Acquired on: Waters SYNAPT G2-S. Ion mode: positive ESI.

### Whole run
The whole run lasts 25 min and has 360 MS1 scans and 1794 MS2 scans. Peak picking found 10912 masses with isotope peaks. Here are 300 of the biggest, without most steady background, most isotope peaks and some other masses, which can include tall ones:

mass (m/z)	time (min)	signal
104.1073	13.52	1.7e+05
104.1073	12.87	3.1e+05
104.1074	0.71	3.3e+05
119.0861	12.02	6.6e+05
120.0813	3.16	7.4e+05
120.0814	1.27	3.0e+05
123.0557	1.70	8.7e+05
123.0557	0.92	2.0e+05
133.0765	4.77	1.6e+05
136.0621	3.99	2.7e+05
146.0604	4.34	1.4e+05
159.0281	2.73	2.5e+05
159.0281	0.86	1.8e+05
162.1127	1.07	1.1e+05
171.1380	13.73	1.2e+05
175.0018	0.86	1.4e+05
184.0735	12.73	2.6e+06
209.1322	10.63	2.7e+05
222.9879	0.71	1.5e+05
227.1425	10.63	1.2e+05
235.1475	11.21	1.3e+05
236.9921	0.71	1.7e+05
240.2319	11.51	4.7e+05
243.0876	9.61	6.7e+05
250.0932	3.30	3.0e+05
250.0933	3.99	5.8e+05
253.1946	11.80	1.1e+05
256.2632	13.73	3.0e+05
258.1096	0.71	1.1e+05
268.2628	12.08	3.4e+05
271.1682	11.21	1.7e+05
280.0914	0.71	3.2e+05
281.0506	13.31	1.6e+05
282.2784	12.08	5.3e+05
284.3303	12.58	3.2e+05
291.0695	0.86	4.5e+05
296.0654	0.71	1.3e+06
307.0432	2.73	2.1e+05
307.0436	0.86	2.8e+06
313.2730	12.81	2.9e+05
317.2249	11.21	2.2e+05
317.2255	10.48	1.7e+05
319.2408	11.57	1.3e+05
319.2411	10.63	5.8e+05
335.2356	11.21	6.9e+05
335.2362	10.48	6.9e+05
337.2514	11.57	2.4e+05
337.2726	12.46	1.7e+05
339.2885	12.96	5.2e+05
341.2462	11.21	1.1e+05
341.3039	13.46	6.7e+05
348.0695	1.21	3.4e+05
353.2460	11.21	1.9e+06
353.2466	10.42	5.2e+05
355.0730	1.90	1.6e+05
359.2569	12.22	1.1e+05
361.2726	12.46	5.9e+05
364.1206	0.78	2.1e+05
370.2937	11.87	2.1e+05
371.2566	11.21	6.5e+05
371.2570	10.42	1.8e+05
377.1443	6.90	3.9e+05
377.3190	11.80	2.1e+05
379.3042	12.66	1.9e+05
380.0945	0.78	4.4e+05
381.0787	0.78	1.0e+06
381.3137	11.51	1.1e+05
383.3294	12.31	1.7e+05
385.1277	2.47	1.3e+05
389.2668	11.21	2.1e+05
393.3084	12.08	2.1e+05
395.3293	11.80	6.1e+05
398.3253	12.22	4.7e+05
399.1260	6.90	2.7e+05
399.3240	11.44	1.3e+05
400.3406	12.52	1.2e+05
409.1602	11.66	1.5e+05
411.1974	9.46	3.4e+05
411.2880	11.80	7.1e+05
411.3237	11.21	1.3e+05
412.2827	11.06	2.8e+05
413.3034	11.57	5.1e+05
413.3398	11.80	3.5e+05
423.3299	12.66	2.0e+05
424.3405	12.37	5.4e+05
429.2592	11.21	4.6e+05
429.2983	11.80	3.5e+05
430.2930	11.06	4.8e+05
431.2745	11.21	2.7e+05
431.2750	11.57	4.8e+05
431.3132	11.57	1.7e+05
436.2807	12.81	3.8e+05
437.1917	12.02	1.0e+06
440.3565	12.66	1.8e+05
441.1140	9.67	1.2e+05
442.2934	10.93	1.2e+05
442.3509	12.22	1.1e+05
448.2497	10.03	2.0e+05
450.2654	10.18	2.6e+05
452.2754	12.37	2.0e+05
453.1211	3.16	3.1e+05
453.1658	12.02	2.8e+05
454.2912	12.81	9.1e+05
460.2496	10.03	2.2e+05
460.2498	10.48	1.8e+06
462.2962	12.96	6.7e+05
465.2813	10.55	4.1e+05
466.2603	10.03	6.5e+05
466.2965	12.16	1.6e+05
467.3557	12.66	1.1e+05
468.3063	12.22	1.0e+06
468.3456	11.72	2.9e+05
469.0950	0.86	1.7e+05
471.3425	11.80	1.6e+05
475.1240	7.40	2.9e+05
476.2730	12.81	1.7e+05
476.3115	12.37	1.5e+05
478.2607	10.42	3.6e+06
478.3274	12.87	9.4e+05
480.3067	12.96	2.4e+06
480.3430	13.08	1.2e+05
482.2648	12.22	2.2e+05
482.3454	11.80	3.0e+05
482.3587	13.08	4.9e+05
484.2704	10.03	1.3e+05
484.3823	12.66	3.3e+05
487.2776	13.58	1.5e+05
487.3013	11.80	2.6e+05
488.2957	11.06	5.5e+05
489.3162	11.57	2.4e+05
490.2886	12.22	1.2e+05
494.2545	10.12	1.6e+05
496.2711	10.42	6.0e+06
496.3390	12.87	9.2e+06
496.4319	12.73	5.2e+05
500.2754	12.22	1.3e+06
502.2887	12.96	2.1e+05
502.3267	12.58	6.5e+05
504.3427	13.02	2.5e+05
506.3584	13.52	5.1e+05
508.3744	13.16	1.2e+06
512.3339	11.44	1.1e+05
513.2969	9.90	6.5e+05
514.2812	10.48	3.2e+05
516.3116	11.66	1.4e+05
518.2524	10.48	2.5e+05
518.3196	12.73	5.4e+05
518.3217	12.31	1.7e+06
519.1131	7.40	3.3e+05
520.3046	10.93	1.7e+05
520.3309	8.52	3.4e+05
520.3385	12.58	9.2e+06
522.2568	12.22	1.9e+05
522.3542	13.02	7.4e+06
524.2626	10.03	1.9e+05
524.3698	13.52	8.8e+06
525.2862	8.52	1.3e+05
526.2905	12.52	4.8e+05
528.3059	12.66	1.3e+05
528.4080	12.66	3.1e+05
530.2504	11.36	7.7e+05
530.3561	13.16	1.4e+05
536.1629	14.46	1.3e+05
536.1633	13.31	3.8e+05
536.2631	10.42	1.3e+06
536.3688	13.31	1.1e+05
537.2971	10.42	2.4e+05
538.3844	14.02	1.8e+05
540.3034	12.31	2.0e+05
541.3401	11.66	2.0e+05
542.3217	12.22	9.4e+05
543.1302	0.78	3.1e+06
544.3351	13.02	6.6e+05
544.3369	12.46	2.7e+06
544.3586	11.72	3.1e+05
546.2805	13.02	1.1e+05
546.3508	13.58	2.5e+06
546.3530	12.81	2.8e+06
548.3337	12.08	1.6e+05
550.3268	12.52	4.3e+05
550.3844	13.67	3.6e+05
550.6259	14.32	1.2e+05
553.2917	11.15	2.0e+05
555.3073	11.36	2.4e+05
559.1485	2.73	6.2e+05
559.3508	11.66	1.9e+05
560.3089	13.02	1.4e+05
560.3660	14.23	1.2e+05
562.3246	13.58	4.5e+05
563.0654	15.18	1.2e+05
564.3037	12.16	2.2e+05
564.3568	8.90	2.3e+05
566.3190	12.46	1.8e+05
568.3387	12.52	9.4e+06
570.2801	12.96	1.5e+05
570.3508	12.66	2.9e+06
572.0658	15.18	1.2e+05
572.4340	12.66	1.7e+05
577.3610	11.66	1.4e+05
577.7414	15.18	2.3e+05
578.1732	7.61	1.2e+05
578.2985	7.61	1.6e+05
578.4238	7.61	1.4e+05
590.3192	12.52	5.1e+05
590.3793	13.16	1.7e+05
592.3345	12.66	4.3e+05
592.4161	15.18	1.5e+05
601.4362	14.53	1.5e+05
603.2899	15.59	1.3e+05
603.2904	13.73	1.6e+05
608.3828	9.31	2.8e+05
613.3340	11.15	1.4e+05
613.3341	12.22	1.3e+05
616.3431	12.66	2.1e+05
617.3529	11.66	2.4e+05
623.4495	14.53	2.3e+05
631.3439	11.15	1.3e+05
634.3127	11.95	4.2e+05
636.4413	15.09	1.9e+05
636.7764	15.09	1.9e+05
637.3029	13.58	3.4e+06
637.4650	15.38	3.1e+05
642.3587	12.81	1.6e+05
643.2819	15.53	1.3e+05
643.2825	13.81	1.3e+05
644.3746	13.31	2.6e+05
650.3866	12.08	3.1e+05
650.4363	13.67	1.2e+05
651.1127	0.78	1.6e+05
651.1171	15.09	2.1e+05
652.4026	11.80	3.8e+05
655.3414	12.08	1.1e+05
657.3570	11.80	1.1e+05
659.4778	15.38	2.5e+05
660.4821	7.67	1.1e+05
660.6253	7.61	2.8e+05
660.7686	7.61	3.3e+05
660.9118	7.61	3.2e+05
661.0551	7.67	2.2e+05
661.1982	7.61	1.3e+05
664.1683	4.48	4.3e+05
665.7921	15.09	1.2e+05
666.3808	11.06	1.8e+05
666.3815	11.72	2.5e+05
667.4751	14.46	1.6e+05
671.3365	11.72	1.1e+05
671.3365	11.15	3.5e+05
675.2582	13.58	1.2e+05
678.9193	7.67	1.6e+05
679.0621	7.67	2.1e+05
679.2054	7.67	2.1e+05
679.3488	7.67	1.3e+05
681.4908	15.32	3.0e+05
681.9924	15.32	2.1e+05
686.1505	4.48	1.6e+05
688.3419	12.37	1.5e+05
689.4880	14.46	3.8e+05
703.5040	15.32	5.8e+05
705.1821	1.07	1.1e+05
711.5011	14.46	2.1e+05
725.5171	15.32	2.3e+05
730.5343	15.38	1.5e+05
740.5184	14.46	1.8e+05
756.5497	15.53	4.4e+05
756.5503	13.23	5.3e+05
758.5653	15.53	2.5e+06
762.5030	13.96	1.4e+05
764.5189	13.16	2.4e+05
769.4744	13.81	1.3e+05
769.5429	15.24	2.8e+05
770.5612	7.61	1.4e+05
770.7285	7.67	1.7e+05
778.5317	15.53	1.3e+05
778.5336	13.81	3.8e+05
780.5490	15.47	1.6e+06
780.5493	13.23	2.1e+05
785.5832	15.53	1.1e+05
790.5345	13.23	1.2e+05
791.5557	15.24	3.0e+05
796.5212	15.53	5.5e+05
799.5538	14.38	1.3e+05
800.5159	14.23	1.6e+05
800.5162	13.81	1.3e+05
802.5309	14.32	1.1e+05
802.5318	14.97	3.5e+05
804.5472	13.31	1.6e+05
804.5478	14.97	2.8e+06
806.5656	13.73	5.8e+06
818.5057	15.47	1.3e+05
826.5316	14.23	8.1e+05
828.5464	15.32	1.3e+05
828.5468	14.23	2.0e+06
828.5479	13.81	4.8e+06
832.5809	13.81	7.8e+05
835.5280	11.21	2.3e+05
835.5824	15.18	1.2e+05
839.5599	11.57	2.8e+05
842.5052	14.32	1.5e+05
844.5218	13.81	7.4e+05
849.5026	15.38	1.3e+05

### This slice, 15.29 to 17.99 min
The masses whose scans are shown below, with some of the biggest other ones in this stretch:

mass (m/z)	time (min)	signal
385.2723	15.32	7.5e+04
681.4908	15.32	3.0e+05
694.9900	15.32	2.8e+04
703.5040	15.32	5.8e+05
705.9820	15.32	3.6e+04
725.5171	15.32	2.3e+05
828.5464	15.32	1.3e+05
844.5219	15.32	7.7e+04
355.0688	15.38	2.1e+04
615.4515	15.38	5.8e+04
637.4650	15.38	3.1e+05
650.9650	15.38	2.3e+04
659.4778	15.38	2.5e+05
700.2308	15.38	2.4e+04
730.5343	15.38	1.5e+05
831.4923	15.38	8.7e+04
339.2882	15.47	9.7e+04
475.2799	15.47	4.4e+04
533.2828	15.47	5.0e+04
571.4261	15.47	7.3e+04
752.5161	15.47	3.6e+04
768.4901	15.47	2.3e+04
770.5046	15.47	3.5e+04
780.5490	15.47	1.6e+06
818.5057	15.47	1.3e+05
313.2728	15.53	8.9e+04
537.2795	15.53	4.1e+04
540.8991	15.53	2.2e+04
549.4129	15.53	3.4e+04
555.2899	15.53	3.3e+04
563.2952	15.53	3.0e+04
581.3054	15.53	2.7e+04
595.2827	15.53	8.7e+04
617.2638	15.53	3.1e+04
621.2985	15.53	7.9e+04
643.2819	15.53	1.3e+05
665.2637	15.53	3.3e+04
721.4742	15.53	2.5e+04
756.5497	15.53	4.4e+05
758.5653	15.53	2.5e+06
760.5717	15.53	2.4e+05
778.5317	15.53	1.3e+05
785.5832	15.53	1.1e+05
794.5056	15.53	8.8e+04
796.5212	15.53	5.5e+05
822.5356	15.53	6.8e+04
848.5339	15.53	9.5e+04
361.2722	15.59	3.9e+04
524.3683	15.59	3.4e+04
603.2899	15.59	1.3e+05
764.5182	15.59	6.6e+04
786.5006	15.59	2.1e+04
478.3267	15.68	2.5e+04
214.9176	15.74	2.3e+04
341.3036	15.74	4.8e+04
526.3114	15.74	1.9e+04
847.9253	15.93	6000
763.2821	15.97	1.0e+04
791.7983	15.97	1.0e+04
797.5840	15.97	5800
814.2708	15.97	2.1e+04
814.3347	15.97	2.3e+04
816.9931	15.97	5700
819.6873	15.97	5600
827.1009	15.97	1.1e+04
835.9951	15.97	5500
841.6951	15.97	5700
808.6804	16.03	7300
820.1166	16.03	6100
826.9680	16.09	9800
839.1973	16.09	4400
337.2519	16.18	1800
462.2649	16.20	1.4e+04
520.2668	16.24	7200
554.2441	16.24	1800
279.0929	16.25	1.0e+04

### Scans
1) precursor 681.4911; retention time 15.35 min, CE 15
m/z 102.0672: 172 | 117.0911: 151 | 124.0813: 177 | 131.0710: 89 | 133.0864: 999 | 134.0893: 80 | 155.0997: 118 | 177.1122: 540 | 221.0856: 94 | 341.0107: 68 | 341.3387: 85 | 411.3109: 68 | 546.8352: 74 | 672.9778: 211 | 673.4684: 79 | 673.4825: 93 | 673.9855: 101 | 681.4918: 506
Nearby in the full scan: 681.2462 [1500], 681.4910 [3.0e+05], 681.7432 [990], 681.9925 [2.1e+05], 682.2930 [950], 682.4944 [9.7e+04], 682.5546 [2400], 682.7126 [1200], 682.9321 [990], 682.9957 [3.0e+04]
Likely siloxane background ion. A better scan would help confirm this. Confidence 0.93.

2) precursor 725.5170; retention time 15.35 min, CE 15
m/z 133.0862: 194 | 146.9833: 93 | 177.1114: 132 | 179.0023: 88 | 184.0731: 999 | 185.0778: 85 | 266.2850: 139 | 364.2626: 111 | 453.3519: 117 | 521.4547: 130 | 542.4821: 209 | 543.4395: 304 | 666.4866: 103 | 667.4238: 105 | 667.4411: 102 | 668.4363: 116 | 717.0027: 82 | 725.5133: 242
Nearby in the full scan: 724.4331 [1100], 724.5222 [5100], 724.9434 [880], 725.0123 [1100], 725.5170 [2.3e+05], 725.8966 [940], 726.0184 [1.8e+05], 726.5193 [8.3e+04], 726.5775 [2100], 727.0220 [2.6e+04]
Small ions: 133.0862 C6H13O3+.

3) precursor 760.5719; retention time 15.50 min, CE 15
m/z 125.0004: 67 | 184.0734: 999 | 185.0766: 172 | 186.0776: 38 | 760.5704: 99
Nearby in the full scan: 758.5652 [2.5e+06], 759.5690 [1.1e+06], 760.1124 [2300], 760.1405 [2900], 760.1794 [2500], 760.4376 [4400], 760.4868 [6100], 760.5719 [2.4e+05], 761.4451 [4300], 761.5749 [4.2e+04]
A weak lead: PC 34:2, C42H80NO8P, [M+H]+. What was isolated is the M+2 isotope of that ion. Confidence 0.50.

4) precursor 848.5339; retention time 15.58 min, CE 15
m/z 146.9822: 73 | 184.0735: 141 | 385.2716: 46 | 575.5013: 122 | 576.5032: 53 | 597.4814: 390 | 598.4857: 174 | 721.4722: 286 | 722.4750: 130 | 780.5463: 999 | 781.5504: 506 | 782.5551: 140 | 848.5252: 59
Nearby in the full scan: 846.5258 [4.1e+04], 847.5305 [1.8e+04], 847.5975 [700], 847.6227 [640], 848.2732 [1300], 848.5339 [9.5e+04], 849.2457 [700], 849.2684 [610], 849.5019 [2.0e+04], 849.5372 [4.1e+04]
Composition C45H80NNaO10P+; not identified further. This ion alone may not settle the call.

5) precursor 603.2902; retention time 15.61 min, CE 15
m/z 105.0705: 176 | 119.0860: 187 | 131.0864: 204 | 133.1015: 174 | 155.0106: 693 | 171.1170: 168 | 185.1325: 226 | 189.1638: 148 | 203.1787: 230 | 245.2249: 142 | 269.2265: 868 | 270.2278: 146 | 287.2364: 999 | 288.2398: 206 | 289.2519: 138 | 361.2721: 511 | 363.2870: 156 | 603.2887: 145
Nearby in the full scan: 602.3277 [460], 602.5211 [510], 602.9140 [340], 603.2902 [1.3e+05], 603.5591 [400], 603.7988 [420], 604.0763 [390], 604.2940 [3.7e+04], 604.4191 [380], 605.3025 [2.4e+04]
Best ion formula, uncertain: C29H48O11P+. Confidence 0.73.

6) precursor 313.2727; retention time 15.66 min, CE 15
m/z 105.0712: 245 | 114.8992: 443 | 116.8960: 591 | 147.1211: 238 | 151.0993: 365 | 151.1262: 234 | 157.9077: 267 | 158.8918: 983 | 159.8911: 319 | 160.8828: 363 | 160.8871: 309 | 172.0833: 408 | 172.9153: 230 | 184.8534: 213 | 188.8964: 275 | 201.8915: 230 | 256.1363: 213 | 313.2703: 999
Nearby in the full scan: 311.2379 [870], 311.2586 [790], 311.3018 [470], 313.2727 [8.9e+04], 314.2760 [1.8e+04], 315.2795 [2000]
Not annotated.

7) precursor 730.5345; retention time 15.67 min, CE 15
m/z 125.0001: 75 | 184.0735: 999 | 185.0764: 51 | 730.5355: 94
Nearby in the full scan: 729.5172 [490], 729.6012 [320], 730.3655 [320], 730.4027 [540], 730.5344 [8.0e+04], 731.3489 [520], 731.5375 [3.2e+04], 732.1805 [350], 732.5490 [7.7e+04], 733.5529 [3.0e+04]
Composition C40H77NO8P+; not identified further. Confidence 1.00. Class: Glycerophospholipids.

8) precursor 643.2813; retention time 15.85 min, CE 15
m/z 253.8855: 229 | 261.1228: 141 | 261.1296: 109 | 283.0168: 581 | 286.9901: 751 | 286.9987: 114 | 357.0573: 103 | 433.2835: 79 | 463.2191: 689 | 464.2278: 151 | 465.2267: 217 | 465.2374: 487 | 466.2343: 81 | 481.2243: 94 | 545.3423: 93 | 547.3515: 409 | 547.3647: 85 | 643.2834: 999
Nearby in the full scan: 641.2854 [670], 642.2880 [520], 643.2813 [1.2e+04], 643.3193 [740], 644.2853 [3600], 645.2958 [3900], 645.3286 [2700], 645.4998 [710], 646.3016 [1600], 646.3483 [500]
Composition C29H49NaO12P+; not identified further. A better scan would help confirm this.

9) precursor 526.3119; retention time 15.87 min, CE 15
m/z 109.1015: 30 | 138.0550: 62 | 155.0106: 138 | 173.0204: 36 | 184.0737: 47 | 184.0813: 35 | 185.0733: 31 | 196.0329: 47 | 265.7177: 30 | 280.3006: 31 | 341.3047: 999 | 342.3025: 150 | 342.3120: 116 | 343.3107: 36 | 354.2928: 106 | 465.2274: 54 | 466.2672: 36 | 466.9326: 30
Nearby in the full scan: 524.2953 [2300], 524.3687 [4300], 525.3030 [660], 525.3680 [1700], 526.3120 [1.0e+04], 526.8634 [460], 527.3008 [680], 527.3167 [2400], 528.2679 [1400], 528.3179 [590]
A weak lead: LPS 18:0, C24H48NO9P, [M+H]+. Confidence 0.55.

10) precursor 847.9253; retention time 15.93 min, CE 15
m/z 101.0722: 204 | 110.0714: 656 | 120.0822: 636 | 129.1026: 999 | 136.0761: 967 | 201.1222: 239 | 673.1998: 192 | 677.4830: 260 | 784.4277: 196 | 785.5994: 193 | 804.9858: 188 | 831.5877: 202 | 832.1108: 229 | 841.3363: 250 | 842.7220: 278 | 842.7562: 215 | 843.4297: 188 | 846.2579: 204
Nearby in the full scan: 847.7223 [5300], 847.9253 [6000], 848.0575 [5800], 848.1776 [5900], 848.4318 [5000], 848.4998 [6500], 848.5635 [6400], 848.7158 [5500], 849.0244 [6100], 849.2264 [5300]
Small ions: 136.0761 C8H10NO+, 129.1026 C6H13N2O+, 110.0714 C5H8N3+. The spectrum may be mixed.

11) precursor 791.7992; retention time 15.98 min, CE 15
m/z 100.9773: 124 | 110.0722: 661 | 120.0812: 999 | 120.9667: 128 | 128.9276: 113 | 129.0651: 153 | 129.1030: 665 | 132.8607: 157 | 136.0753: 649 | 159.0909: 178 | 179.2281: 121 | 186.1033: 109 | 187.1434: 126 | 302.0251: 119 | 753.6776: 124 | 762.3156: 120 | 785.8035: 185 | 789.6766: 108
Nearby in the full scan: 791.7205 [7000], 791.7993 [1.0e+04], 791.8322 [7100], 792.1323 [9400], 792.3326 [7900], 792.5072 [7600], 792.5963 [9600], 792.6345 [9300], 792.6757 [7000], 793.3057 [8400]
Small ions: 129.1030 C6H13N2O+, 120.0812 C8H10N+. The spectrum may be mixed.

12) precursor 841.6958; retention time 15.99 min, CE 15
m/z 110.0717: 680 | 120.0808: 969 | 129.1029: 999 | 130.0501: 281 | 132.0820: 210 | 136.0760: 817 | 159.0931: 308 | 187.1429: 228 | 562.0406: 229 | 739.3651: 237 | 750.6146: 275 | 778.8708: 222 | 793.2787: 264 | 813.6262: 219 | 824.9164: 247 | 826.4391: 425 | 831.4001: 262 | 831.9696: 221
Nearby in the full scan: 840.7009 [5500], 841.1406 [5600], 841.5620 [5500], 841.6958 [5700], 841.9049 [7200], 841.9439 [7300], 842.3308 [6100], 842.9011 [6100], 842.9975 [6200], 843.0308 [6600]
Small ions: 136.0760 C8H10NO+, 130.0501 C5H8NO3+, 129.1029 C6H13N2O+, 120.0808 C8H10N+. The spectrum may be mixed.

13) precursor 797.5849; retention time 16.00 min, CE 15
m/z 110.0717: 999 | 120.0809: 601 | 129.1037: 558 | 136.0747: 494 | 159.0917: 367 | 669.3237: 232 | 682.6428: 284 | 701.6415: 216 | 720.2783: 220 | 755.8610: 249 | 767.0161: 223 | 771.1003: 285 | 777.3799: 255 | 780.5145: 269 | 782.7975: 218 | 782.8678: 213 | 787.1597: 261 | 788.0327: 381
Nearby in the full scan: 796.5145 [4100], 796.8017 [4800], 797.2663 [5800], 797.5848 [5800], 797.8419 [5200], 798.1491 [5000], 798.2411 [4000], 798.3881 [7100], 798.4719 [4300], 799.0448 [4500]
Small ions: 159.0917 C10H11N2+, 120.0809 C8H10N+. The spectrum may be mixed.

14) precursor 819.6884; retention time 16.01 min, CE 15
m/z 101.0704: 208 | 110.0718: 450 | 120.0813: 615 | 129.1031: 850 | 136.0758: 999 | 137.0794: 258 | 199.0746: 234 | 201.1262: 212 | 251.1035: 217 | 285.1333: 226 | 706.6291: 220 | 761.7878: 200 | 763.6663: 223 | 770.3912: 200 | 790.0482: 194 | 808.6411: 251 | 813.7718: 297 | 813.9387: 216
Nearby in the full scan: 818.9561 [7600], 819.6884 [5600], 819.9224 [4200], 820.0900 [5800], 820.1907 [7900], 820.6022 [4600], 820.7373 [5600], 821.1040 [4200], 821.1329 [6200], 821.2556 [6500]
Small ions: 129.1031 C6H13N2O+, 120.0813 C8H10N+, 101.0704 C4H9N2O+. The spectrum may be mixed.

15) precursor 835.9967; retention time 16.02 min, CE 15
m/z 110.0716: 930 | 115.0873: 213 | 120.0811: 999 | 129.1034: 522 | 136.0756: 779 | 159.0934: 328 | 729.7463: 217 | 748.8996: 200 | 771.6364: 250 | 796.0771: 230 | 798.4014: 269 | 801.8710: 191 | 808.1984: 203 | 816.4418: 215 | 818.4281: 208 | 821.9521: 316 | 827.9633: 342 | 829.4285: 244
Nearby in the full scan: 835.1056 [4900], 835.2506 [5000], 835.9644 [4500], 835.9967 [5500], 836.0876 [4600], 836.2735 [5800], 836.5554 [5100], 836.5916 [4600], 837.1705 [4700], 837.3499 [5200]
Small ions: 120.0811 C8H10N+, 115.0873 C5H11N2O+, 110.0716 C5H8N3+. The spectrum may be mixed.

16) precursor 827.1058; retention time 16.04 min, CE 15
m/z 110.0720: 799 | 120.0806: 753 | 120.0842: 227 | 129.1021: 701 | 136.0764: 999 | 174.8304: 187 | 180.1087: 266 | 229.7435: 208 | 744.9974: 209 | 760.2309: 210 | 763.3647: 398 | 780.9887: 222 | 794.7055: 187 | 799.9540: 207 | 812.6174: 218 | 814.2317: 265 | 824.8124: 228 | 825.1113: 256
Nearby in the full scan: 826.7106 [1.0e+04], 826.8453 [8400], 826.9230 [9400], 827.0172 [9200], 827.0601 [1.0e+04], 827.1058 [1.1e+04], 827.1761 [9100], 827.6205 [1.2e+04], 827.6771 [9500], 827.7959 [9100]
Small ions: 136.0764 C8H10NO+, 120.0806 C8H10N+. The spectrum may be mixed.

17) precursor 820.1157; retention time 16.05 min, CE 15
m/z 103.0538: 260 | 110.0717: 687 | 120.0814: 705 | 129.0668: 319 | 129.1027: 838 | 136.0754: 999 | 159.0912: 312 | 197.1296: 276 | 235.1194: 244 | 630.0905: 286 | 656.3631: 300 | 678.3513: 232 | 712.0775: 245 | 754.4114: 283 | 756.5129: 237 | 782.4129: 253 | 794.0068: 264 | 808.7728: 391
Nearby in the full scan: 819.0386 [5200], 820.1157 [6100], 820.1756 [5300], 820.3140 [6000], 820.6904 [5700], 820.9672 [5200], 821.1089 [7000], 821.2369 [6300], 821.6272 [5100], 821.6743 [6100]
Small ions: 129.1027 C6H13N2O+, 120.0814 C8H10N+, 103.0538 C8H7+. The spectrum may be mixed.

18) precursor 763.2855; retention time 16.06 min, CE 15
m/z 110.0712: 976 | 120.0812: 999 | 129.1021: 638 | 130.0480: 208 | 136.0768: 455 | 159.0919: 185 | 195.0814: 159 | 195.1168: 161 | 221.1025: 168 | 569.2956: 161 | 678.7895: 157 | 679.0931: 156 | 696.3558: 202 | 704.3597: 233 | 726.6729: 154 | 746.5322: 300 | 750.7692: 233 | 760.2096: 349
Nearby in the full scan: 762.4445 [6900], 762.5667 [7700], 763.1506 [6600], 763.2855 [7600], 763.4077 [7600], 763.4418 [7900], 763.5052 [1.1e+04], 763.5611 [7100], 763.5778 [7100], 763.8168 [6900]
Small ions: 159.0919 C10H11N2+, 136.0768 C8H10NO+, 120.0812 C8H10N+, 110.0712 C5H8N3+. The spectrum may be mixed.

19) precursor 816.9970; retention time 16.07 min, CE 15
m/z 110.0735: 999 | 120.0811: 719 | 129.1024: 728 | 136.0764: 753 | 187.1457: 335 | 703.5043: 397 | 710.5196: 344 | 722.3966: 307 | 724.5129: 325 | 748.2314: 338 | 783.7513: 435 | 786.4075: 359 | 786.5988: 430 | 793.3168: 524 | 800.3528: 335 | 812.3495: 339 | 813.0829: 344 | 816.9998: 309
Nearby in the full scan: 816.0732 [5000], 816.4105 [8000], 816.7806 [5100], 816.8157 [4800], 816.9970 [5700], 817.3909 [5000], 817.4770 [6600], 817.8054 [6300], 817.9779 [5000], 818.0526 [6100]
Small ions: 136.0764 C8H10NO+, 120.0811 C8H10N+. The spectrum may be mixed.

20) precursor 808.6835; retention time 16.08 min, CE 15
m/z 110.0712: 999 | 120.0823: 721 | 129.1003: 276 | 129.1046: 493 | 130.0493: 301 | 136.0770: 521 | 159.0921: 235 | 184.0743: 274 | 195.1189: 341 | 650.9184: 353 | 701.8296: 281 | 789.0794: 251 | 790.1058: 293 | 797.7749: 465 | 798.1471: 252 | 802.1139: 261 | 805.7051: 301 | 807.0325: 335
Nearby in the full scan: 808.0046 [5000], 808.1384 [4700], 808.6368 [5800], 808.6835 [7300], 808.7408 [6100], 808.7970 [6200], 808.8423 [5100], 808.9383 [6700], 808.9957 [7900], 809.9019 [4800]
Small ions: 159.0921 C10H11N2+, 110.0712 C5H8N3+. The spectrum may be mixed.

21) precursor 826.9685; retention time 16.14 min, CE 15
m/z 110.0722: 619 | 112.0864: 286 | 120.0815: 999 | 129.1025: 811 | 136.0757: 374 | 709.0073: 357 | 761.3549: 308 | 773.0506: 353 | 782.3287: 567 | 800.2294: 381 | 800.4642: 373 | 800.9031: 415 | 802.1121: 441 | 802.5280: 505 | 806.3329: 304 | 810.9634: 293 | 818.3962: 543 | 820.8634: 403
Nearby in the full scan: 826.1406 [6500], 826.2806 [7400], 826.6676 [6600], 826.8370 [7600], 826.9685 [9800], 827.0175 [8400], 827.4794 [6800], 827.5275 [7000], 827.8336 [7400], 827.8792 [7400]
Small ions: 129.1025 C6H13N2O+, 120.0815 C8H10N+, 112.0864 C5H10N3+. The spectrum may be mixed.

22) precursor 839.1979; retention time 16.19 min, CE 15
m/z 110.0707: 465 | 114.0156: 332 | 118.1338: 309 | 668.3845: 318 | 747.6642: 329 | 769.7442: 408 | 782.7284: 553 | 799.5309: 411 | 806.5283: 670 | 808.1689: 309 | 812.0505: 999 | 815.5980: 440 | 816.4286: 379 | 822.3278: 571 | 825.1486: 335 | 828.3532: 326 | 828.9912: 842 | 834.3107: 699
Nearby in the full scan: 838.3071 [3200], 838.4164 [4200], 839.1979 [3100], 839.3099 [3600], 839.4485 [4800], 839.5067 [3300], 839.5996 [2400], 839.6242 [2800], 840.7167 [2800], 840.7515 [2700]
Small ions: 118.1338 C5H16N3+, 110.0707 C5H8N3+. The spectrum may be mixed.

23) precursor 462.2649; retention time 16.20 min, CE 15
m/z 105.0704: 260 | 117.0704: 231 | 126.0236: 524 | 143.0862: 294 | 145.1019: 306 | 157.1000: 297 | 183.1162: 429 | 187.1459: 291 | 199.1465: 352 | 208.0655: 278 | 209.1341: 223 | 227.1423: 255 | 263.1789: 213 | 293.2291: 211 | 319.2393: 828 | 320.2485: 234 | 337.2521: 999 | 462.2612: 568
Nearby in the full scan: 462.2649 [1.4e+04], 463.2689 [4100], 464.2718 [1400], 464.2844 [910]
Small ions: 145.1019 C11H13+, 143.0862 C11H11+, 117.0704 C9H9+, 105.0704 C8H9+.

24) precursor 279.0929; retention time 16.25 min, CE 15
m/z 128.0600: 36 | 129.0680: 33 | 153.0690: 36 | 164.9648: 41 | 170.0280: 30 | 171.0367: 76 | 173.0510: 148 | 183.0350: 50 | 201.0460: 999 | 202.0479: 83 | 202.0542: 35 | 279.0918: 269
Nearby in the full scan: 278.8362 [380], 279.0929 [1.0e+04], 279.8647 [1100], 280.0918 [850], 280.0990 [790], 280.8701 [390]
[M+H]+ of C18H15OP; best candidate, uncertain: Triphenylphosphine oxide, O=P(c1ccccc1)(c1ccccc1)c1ccccc1. Confidence 0.54. Class: Benzene and substituted derivatives. A better scan would help confirm this.
Candidates for C18H15OP [M+H]+, with the chance of each:
  0.54 Triphenylphosphine oxide, O=P(c1ccccc1)(c1ccccc1)c1ccccc1
  0.46 not listed

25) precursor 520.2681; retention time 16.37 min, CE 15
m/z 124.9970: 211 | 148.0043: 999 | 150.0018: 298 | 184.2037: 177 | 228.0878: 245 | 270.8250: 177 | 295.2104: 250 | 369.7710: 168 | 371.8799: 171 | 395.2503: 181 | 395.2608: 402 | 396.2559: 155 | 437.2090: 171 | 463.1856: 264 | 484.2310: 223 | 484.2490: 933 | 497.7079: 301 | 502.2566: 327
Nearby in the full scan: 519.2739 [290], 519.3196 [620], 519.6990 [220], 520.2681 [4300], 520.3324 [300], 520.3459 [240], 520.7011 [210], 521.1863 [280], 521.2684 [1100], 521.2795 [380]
Mass differences fit 2 H2O to 484.2490. Best ion formula, uncertain: C26H43NNaO6S+.

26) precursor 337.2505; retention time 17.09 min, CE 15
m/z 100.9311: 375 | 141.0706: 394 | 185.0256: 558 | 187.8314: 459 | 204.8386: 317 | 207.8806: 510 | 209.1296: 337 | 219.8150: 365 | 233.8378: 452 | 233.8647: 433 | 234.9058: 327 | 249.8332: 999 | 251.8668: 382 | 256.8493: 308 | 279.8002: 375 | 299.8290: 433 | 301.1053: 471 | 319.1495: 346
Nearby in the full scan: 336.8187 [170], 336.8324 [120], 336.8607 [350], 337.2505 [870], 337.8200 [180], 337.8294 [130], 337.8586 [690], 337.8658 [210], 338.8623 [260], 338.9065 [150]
No confident match or formula. The spectrum may be mixed.

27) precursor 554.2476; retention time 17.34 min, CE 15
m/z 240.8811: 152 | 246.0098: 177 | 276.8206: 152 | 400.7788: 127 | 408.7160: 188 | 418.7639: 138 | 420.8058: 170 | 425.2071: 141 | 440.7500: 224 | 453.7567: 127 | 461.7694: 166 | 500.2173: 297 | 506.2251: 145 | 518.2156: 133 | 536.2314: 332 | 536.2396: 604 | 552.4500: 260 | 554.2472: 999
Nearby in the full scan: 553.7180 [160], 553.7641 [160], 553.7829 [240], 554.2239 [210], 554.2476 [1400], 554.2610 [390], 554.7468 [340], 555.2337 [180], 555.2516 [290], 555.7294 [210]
Mass differences fit H2O to 536.2396. The spectrum may be mixed.

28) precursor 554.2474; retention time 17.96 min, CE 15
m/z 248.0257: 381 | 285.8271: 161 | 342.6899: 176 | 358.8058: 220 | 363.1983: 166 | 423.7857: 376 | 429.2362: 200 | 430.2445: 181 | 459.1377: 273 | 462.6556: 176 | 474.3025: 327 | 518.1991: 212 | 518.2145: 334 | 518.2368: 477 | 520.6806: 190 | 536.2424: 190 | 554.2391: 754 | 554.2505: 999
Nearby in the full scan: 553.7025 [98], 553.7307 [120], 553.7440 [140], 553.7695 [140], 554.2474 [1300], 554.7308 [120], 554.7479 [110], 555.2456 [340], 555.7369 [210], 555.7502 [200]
Mass differences fit H2O to 536.2424. The spectrum may be mixed.

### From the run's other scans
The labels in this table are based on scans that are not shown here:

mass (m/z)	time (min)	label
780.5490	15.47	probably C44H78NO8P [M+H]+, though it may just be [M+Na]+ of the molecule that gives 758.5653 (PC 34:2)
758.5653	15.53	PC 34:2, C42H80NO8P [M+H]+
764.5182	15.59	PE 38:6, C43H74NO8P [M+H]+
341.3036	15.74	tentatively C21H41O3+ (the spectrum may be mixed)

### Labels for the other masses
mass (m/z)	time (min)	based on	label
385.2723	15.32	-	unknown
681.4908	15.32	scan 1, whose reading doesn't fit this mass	probably a PEG-type polymer or detergent, one of a series with steps of C2H4O
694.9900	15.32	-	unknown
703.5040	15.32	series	probably a PEG-type polymer or detergent, one of a series with steps of C2H4O
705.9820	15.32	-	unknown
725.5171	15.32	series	probably a PEG-type polymer or detergent, one of a series with steps of C2H4O
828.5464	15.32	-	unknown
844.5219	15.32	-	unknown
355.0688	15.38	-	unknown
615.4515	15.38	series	probably a PEG-type polymer or detergent, one of a series with steps of C2H4O
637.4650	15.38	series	probably a PEG-type polymer or detergent, one of a series with steps of C2H4O
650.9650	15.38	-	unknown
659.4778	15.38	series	probably a PEG-type polymer or detergent, one of a series with steps of C2H4O
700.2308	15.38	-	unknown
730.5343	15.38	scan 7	C40H77NO8P+, which with 752.5161 and 768.4901 fits [M+H]+ of C40H76NO8P
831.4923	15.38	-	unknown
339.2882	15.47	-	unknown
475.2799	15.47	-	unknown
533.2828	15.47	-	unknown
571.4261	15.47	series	probably a PEG-type polymer or detergent, one of a series with steps of C2H4O
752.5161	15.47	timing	probably [M+Na]+ of the molecule that gives 730.5343 (C40H76NO8P)
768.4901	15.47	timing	probably [M+K]+ of the molecule that gives 730.5343 (C40H76NO8P)
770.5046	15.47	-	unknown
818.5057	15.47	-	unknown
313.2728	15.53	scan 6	unknown
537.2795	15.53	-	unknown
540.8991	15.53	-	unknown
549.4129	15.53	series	probably a PEG-type polymer or detergent, one of a series with steps of C2H4O
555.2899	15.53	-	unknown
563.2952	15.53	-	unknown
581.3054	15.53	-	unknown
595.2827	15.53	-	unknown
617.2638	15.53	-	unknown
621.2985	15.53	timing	probably [M+H]+ of the molecule that gives 643.2819 (C29H49O12P)
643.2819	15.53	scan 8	probably C29H49NaO12P+, which with 621.2985 and 665.2637 fits [M+Na]+ of C29H49O12P
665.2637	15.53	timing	probably [M+2Na-H]+ of the molecule that gives 643.2819 (C29H49O12P)
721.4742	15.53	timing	probably an in-source fragment of the molecule that gives 848.5339 (C45H80NNaO10P+)
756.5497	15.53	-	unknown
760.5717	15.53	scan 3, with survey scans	probably an isotope peak of 758.5653
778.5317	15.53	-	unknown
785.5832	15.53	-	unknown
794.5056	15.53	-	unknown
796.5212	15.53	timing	probably [M+K]+ of the molecule that gives 758.5653 (PC 34:2)
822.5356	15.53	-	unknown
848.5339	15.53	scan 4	probably C45H80NNaO10P+
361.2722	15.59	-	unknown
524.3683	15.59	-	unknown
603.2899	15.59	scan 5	tentatively C29H48O11P+
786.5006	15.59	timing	probably [M+Na]+ of the molecule that gives 764.5182 (PE 38:6)
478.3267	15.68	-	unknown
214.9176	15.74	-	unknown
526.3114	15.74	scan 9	tentatively LPS 18:0, C24H48NO9P [M+H]+
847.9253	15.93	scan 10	unknown
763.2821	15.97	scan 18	unknown
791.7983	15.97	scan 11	unknown
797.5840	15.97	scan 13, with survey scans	probably an isotope peak of 796.9004
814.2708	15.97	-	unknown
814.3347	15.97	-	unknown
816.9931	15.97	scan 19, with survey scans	probably an isotope peak of 816.6561
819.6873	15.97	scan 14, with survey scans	probably an isotope peak of 819.3507
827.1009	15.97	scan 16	unknown
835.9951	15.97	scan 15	unknown
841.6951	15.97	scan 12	unknown
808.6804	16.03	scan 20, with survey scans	probably an isotope peak of 808.3375
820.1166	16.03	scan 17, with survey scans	probably an isotope peak of 819.6008
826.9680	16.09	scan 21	unknown
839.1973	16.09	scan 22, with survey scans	probably an isotope peak of 838.8593
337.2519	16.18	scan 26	unknown
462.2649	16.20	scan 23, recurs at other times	unknown (perhaps background, or a peak's tail)
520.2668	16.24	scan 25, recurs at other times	tentatively C26H43NNaO6S+ (perhaps background, or a peak's tail)
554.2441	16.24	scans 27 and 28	unknown
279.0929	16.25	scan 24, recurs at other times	tentatively Triphenylphosphine oxide, C18H15OP [M+H]+, usually a lab contaminant (perhaps background, or a peak's tail)

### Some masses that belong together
- At 15.38 min, 3 masses probably come from one molecule, C40H76NO8P: 730.5343 [M+H]+, 752.5161 [M+Na]+ and 768.4901 [M+K]+.
- At 15.53 min, 2 masses probably come from one molecule, PC 34:2 (C42H80NO8P): 758.5653 [M+H]+ and 796.5212 [M+K]+.
- At 15.53 min, 3 masses probably come from one molecule, C29H49O12P: 643.2819 [M+Na]+, 621.2985 [M+H]+ and 665.2637 [M+2Na-H]+.
- At 15.59 min, 2 masses probably come from one molecule, PE 38:6 (C43H74NO8P): 764.5182 [M+H]+ and 786.5006 [M+Na]+.